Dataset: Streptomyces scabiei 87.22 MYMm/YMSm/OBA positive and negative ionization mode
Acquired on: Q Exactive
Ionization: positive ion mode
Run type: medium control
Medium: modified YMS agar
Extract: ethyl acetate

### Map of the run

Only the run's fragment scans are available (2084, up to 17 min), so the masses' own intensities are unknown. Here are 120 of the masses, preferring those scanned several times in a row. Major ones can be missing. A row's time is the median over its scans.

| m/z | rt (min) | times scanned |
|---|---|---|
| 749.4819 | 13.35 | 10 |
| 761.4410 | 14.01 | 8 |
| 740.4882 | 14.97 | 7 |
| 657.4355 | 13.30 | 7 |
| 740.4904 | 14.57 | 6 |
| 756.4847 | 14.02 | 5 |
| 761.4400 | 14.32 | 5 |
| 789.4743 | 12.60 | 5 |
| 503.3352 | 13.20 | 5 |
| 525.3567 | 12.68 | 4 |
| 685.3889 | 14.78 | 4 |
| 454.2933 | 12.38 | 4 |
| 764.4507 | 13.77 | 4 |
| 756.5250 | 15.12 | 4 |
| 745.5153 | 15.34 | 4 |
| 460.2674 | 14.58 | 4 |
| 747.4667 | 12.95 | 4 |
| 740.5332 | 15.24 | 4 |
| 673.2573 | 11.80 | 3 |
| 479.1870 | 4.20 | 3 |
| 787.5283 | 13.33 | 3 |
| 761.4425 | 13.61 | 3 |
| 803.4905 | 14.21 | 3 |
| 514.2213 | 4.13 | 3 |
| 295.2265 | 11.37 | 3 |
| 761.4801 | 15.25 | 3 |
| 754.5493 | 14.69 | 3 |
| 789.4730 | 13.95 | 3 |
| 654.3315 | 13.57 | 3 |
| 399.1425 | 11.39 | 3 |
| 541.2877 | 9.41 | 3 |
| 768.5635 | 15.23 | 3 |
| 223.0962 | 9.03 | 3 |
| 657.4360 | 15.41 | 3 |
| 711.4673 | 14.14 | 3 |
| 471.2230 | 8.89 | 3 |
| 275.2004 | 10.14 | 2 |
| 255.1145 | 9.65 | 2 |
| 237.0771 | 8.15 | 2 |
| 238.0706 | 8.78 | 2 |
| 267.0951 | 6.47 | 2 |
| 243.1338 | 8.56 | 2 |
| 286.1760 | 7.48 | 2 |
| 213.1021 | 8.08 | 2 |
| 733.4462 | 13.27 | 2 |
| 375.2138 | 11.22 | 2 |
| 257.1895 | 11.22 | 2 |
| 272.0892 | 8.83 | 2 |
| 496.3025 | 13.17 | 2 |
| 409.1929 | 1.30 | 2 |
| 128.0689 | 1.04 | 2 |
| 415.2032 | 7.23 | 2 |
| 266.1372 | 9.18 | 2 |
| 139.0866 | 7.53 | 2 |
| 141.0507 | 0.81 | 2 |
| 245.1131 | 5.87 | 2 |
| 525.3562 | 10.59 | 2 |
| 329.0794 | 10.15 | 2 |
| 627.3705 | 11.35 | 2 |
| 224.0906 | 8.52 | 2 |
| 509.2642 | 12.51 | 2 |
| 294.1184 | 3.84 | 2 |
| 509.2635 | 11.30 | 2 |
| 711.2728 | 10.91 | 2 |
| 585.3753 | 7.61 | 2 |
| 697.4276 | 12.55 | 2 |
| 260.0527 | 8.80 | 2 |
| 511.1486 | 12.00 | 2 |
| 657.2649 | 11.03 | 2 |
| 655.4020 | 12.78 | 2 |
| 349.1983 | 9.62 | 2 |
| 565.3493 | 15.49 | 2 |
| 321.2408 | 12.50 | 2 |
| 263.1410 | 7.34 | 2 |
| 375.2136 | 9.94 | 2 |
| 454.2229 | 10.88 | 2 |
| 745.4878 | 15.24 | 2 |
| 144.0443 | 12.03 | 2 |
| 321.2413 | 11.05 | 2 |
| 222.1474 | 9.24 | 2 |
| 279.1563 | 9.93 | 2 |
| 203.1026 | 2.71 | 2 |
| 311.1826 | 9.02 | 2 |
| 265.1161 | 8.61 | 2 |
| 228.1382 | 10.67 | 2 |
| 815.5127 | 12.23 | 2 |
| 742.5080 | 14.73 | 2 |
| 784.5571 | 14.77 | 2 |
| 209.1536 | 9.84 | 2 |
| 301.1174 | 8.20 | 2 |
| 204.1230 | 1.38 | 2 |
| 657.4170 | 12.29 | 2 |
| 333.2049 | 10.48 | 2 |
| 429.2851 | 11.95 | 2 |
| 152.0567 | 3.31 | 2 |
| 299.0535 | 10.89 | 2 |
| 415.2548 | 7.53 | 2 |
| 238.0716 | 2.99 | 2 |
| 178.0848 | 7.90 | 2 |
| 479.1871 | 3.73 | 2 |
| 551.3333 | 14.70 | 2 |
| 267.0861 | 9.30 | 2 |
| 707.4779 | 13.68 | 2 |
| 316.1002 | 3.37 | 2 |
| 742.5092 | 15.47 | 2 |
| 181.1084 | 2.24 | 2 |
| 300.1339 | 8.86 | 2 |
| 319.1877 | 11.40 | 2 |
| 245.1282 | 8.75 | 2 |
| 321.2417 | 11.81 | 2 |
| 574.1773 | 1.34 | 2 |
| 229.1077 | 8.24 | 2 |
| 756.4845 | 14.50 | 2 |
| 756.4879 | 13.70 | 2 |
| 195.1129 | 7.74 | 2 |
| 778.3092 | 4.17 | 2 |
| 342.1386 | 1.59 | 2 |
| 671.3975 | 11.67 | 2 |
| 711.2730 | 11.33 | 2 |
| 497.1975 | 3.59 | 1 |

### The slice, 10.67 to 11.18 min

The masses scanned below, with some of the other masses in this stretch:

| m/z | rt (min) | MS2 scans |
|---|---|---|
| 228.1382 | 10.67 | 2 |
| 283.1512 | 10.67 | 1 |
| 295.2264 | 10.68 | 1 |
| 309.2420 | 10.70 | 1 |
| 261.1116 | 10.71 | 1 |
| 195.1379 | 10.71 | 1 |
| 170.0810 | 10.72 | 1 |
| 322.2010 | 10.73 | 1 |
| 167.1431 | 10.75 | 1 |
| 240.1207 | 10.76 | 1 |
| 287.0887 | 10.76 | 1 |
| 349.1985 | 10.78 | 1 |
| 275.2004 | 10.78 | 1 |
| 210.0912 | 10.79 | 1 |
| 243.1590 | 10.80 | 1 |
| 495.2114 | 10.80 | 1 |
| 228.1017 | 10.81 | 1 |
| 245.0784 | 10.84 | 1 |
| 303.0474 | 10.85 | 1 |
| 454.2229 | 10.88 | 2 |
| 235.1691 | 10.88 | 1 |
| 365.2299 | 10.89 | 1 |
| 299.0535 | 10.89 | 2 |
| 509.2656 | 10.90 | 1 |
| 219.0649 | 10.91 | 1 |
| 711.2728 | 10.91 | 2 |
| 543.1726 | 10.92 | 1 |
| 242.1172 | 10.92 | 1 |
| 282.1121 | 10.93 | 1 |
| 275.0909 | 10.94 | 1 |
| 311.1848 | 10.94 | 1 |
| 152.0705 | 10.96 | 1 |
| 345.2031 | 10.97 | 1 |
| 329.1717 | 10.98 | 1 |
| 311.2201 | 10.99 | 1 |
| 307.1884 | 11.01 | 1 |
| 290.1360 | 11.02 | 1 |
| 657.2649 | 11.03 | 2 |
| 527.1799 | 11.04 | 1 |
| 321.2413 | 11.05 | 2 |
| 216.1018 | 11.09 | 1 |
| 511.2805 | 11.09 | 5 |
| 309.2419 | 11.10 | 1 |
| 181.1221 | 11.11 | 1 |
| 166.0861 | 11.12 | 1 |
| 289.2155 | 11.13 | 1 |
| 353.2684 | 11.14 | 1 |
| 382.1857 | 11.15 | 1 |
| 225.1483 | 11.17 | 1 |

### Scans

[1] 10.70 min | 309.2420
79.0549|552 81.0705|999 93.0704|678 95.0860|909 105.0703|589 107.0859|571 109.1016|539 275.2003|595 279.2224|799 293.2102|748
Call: Low-mass fragments fit 109.1016 C8H13+, 107.0859 C8H11+, 105.0703 C8H9+, 95.0860 C7H11+, 93.0704 C7H9+, 81.0705 C6H9+, 79.0549 C6H7+.

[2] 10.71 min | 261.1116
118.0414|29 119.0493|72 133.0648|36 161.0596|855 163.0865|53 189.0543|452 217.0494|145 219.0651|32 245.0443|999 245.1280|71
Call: Likely calcium adduct ion: CaC9H21N2O4+.

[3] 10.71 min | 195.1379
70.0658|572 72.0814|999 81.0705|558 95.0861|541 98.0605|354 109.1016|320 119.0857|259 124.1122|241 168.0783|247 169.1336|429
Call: Low-mass fragments fit 124.1122 C8H14N+, 119.0857 C9H11+, 109.1016 C8H13+, 95.0861 C7H11+, 81.0705 C6H9+.

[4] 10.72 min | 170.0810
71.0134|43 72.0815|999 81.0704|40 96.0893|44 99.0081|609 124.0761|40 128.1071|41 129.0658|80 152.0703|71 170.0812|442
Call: The ion is C8H12NO3+.
Peak formulas, by exact mass:
- 71.0134 = C3H3O2+
- 72.0815 = C4H10N+
- 99.0081 = C4H3O3+
- 152.0703 = C8H10NO2+
- 170.0812 = precursor

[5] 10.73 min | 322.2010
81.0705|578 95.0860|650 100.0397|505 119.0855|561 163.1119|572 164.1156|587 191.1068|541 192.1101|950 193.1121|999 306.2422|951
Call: The ion is C18H28NO4+.
Peak formulas, by exact mass:
- 81.0705 = C6H9+
- 95.0860 = C7H11+
- 100.0397 = C4H6NO2+
- 119.0855 = C9H11+
- 163.1119 = C11H15O+
- 191.1068 = C12H15O2+

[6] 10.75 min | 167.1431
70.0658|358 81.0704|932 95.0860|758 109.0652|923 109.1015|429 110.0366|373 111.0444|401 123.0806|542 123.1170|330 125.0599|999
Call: Low-mass fragments fit 123.1170 C9H15+, 123.0806 C8H11O+, 109.1015 C8H13+, 109.0652 C7H9O+, 95.0860 C7H11+, 81.0704 C6H9+.

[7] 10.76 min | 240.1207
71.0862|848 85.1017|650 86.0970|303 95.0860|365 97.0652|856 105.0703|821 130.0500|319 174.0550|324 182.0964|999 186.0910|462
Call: Low-mass fragments fit 130.0500 C5H8NO3+, 97.0652 C6H9O+, 95.0860 C7H11+, 86.0970 C5H12N+, 85.1017 C6H13+. Commonly read as 86.0970 (leucine or isoleucine immonium), though other structures fit.

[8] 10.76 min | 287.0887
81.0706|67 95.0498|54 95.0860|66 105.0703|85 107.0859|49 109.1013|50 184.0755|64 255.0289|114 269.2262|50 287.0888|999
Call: Low-mass fragments fit 109.1013 C8H13+, 107.0859 C8H11+, 105.0703 C8H9+, 95.0860 C7H11+, 95.0498 C6H7O+.

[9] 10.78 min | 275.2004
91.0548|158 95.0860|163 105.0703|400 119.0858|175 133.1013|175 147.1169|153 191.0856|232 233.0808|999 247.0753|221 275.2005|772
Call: The ion is C18H27O2+.
Peak formulas, by exact mass:
- 91.0548 = C7H7+
- 95.0860 = C7H11+
- 105.0703 = C8H9+
- 119.0858 = C9H11+
- 133.1013 = C10H13+
- 147.1169 = C11H15+
- 275.2005 = precursor

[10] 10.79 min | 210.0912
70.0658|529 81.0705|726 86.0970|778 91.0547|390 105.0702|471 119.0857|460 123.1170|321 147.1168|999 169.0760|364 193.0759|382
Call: Low-mass fragments fit 147.1168 C11H15+, 105.0702 C8H9+, 91.0547 C7H7+, 86.0970 C5H12N+, 81.0705 C6H9+. Commonly read as 91.0547 (benzyl or tropylium), 86.0970 (leucine or isoleucine immonium), though other structures fit.

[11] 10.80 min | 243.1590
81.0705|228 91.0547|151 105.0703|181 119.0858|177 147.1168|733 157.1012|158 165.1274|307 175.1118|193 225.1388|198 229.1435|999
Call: A weak lead: FA 12:2;O2 methyl ester, C13H22O4, [M+H]+.
Peak formulas, by exact mass:
- 81.0705 = C6H9+
- 91.0547 = C7H7+
- 105.0703 = C8H9+
- 119.0858 = C9H11+
- 147.1168 = C11H15+
- 157.1012 = C12H13+
- 165.1274 = C11H17O+
- 175.1118 = C12H15O+
- 229.1435 = C12H21O4+

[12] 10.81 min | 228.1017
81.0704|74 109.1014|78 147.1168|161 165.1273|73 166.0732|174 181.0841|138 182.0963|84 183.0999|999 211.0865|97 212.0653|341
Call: Ion formula probably C14H14NO2+. The call may need more than this one scan. Some main peaks are unassigned, so the spectrum may be mixed.

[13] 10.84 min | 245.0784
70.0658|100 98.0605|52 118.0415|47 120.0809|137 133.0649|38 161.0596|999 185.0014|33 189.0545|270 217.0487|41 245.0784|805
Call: Low-mass fragments fit 98.0605 C5H8NO+.

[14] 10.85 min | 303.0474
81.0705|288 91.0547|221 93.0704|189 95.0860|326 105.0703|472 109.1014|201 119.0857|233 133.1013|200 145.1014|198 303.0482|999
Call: Low-mass fragments fit 119.0857 C9H11+, 105.0703 C8H9+, 95.0860 C7H11+, 93.0704 C7H9+, 91.0547 C7H7+, 81.0705 C6H9+. Commonly read as 91.0547 (benzyl or tropylium), though other structures fit. Ranked ion formulas (unconfirmed): C10H16KO8+, score 0.16.

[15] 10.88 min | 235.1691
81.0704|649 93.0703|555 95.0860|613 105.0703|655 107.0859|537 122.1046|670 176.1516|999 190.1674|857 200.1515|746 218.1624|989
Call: Low-mass fragments fit 107.0859 C8H11+, 105.0703 C8H9+, 95.0860 C7H11+, 93.0703 C7H9+, 81.0704 C6H9+.

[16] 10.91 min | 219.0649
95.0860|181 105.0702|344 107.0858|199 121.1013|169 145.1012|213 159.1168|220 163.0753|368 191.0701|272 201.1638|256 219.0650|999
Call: The ion is C12H11O4+.

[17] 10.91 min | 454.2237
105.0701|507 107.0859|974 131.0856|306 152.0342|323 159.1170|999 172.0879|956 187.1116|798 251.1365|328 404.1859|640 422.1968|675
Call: The ion is C26H32NO6+.
Peak formulas, by exact mass:
- 105.0701 = C8H9+
- 107.0859 = C8H11+
- 131.0856 = C10H11+
- 152.0342 = C7H6NO3+
- 159.1170 = C12H15+
- 172.0879 = C12H12O+•
- 187.1116 = C13H15O+
- 404.1859 = C25H26NO4+
- 422.1968 = C25H28NO5+

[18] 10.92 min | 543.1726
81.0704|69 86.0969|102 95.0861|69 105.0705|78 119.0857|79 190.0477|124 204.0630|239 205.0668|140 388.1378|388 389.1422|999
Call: Low-mass fragments fit 119.0857 C9H11+, 105.0705 C8H9+, 95.0861 C7H11+, 86.0969 C5H12N+, 81.0704 C6H9+. Ranked ion formulas (unconfirmed): C26H31N4O5S2+, score 0.11.

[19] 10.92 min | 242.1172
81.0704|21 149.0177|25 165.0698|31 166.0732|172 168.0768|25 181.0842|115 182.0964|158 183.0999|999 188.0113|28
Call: The ion is C15H16NO2+. A better scan would help confirm this. Some main peaks are unassigned, so the spectrum may be mixed.

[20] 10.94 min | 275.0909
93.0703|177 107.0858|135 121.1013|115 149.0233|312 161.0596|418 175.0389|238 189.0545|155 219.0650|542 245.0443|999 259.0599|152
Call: Likely calcium adduct ion: CaC9H19N2O5+.

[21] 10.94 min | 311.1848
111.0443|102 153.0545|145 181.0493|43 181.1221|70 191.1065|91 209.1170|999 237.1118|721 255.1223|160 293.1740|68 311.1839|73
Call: Ion C17H27O5+, likely [M+H]+ of C17H26O5; structure open.
Peak formulas, by exact mass:
- 111.0443 = C6H7O2+
- 153.0545 = C8H9O3+
- 181.0493 = C9H9O4+
- 181.1221 = C11H17O2+
- 191.1065 = C12H15O2+
- 209.1170 = C12H17O3+
- 237.1118 = C13H17O4+
- 255.1223 = C13H19O5+
- 311.1839 = precursor

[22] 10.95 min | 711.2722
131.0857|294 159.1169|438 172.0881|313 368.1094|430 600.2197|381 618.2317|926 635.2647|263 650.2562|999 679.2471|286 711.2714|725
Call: Precursor loses CH4O to 679.2471. Low-mass fragments fit 159.1169 C12H15+, 131.0857 C10H11+. Ranked ion formulas (unconfirmed): C31H43N4O15+, score 0.09.

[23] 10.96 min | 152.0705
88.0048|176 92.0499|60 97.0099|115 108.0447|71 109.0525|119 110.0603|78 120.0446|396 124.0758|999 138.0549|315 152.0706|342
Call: The ion is C8H10NO2+.
Peak formulas, by exact mass:
- 92.0499 = C6H6N+
- 108.0447 = C6H6NO+
- 109.0525 = C6H7NO+•
- 110.0603 = C6H8NO+
- 120.0446 = C7H6NO+
- 124.0758 = C7H10NO+
- 138.0549 = C7H8NO2+
- 152.0706 = precursor

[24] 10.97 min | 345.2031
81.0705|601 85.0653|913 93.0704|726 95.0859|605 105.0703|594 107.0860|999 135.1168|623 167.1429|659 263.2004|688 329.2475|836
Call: Ion formula probably C19H30NaO4+. The call may need more than this one scan.
Peak formulas, by exact mass:
- 81.0705 = C6H9+
- 85.0653 = C5H9O+
- 93.0704 = C7H9+
- 95.0859 = C7H11+
- 105.0703 = C8H9+
- 107.0860 = C8H11+
- 135.1168 = C10H15+
- 167.1429 = C11H19O+
- 263.2004 = C17H27O2+

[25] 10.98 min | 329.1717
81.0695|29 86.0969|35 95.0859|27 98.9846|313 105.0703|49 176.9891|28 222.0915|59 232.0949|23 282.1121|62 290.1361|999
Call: The ion is C18H26NaO4+. This ion alone may not settle the call. Some main peaks are unassigned, so the spectrum may be mixed.

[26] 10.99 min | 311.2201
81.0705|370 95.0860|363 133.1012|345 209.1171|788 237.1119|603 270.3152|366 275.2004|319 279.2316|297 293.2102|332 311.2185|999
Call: Precursor loses H2O to 293.2102, 2 H2O to 275.2004. Low-mass fragments fit 133.1012 C10H13+, 95.0860 C7H11+, 81.0705 C6H9+.

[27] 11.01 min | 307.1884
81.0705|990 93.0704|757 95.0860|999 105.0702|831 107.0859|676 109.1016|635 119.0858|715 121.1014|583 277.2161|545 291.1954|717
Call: Low-mass fragments fit 121.1014 C9H13+, 109.1016 C8H13+, 107.0859 C8H11+, 105.0702 C8H9+, 95.0860 C7H11+, 93.0704 C7H9+, 81.0705 C6H9+.

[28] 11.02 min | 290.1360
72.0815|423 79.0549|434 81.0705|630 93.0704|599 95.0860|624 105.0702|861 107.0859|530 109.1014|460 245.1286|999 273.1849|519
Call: Low-mass fragments fit 109.1014 C8H13+, 107.0859 C8H11+, 105.0702 C8H9+, 95.0860 C7H11+, 93.0704 C7H9+, 81.0705 C6H9+, 79.0549 C6H7+.

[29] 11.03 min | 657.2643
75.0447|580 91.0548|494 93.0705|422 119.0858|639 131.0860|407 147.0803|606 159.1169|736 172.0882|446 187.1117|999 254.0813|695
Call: Low-mass fragments fit 159.1169 C12H15+, 147.0803 C10H11O+, 131.0860 C10H11+, 119.0858 C9H11+, 93.0705 C7H9+, 91.0548 C7H7+, 75.0447 C3H7O2+. Commonly read as 91.0548 (benzyl or tropylium), though other structures fit. Ranked ion formulas (unconfirmed): C33H41N2O12+, score 0.11.

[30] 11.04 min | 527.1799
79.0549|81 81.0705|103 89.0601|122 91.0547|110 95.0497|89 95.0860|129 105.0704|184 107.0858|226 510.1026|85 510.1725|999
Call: Low-mass fragments fit 107.0858 C8H11+, 105.0704 C8H9+, 95.0860 C7H11+, 95.0497 C6H7O+, 91.0547 C7H7+, 89.0601 C4H9O2+.

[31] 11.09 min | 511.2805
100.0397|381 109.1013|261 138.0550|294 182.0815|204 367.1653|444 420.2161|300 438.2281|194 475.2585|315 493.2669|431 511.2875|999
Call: Low-mass fragments fit 138.0550 C7H8NO2+, 109.1013 C8H13+, 100.0397 C4H6NO2+.

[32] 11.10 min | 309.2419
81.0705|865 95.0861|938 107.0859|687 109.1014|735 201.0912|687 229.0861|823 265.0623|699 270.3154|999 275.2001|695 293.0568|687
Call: The ion is C19H33O3+.
Peak formulas, by exact mass:
- 81.0705 = C6H9+
- 95.0861 = C7H11+
- 107.0859 = C8H11+
- 109.1014 = C8H13+
- 275.2001 = C18H27O2+

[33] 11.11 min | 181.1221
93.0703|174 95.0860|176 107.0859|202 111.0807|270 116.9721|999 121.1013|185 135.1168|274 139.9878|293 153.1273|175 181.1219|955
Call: Ion C11H17O2+, likely [M+H]+ of C11H16O2; structure open.
Peak formulas, by exact mass:
- 93.0703 = C7H9+
- 95.0860 = C7H11+
- 107.0859 = C8H11+
- 111.0807 = C7H11O+
- 121.1013 = C9H13+
- 135.1168 = C10H15+
- 153.1273 = C10H17O+
- 181.1219 = precursor

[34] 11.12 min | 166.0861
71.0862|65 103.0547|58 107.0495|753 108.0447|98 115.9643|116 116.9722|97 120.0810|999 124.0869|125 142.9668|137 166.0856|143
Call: Ion C9H12NO2+, likely [M+H]+ of C9H11NO2; structure open.
Structure candidates for C9H11NO2 [M+H]+, most likely first:
- Phenylalanine, NC(Cc1ccccc1)C(=O)O, p=0.46
- other, p=0.54
Peak formulas, by exact mass:
- 103.0547 = C8H7+
- 107.0495 = C7H7O+
- 108.0447 = C6H6NO+
- 120.0810 = C8H10N+
- 166.0856 = precursor

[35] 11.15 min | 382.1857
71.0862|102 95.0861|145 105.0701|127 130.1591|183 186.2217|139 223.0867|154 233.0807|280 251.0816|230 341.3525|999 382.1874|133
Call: The ion is C19H28NO7+. A better scan would help confirm this.

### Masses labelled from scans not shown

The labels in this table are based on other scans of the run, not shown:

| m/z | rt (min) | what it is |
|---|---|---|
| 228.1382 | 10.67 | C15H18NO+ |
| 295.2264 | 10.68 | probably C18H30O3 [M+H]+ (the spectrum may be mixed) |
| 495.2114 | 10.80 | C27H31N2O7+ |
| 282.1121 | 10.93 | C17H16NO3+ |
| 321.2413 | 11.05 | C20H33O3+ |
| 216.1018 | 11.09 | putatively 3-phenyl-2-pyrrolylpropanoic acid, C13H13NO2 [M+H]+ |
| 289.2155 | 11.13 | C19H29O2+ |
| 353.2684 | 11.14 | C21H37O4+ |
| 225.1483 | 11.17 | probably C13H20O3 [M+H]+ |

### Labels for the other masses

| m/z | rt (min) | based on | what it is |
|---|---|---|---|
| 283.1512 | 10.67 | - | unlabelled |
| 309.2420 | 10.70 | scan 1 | unlabelled |
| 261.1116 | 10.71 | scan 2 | probably a calcium adduct ion |
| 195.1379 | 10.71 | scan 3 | unlabelled |
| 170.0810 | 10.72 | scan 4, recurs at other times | C8H12NO3+ (perhaps background, or a peak's tail) |
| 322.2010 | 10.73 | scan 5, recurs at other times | C18H28NO4+ (perhaps background, or a peak's tail) |
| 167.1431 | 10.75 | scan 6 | unlabelled |
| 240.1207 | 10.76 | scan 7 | unlabelled |
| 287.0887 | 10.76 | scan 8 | unlabelled |
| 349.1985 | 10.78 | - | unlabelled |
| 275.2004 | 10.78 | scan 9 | C18H27O2+ |
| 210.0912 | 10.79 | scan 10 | unlabelled |
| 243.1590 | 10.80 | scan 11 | tentatively FA 12:2;O2 methyl ester, C13H22O4 [M+H]+ |
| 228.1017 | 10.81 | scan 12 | tentatively C14H14NO2+ (the spectrum may be mixed) |
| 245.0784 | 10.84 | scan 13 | unlabelled |
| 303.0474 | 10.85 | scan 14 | unlabelled |
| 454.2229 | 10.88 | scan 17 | C26H32NO6+ |
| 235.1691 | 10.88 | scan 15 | unlabelled |
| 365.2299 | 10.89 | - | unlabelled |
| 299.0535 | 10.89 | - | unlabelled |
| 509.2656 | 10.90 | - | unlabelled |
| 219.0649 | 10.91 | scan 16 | probably C12H11O4+ |
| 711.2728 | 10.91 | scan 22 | unlabelled |
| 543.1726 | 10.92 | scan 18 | unlabelled |
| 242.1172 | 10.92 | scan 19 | probably C15H16NO2+ (the spectrum may be mixed) |
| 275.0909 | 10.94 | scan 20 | probably a calcium adduct ion |
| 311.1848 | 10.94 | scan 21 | probably C17H26O5 [M+H]+ |
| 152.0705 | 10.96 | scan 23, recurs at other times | C8H10NO2+ (perhaps background, or a peak's tail) |
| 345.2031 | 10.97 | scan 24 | tentatively C19H30NaO4+ |
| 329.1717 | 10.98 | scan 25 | probably C18H26NaO4+ (the spectrum may be mixed) |
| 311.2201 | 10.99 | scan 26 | unlabelled |
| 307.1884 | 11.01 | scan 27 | unlabelled |
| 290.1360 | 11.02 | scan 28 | unlabelled |
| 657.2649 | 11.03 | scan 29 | unlabelled |
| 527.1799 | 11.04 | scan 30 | unlabelled |
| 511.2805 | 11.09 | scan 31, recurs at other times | unlabelled (perhaps background, or a peak's tail) |
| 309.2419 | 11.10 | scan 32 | C19H33O3+ |
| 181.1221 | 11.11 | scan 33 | probably C11H16O2 [M+H]+ |
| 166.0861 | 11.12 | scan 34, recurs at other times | probably C9H11NO2 [M+H]+ (perhaps background, or a peak's tail) |
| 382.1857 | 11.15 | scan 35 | probably C19H28NO7+ |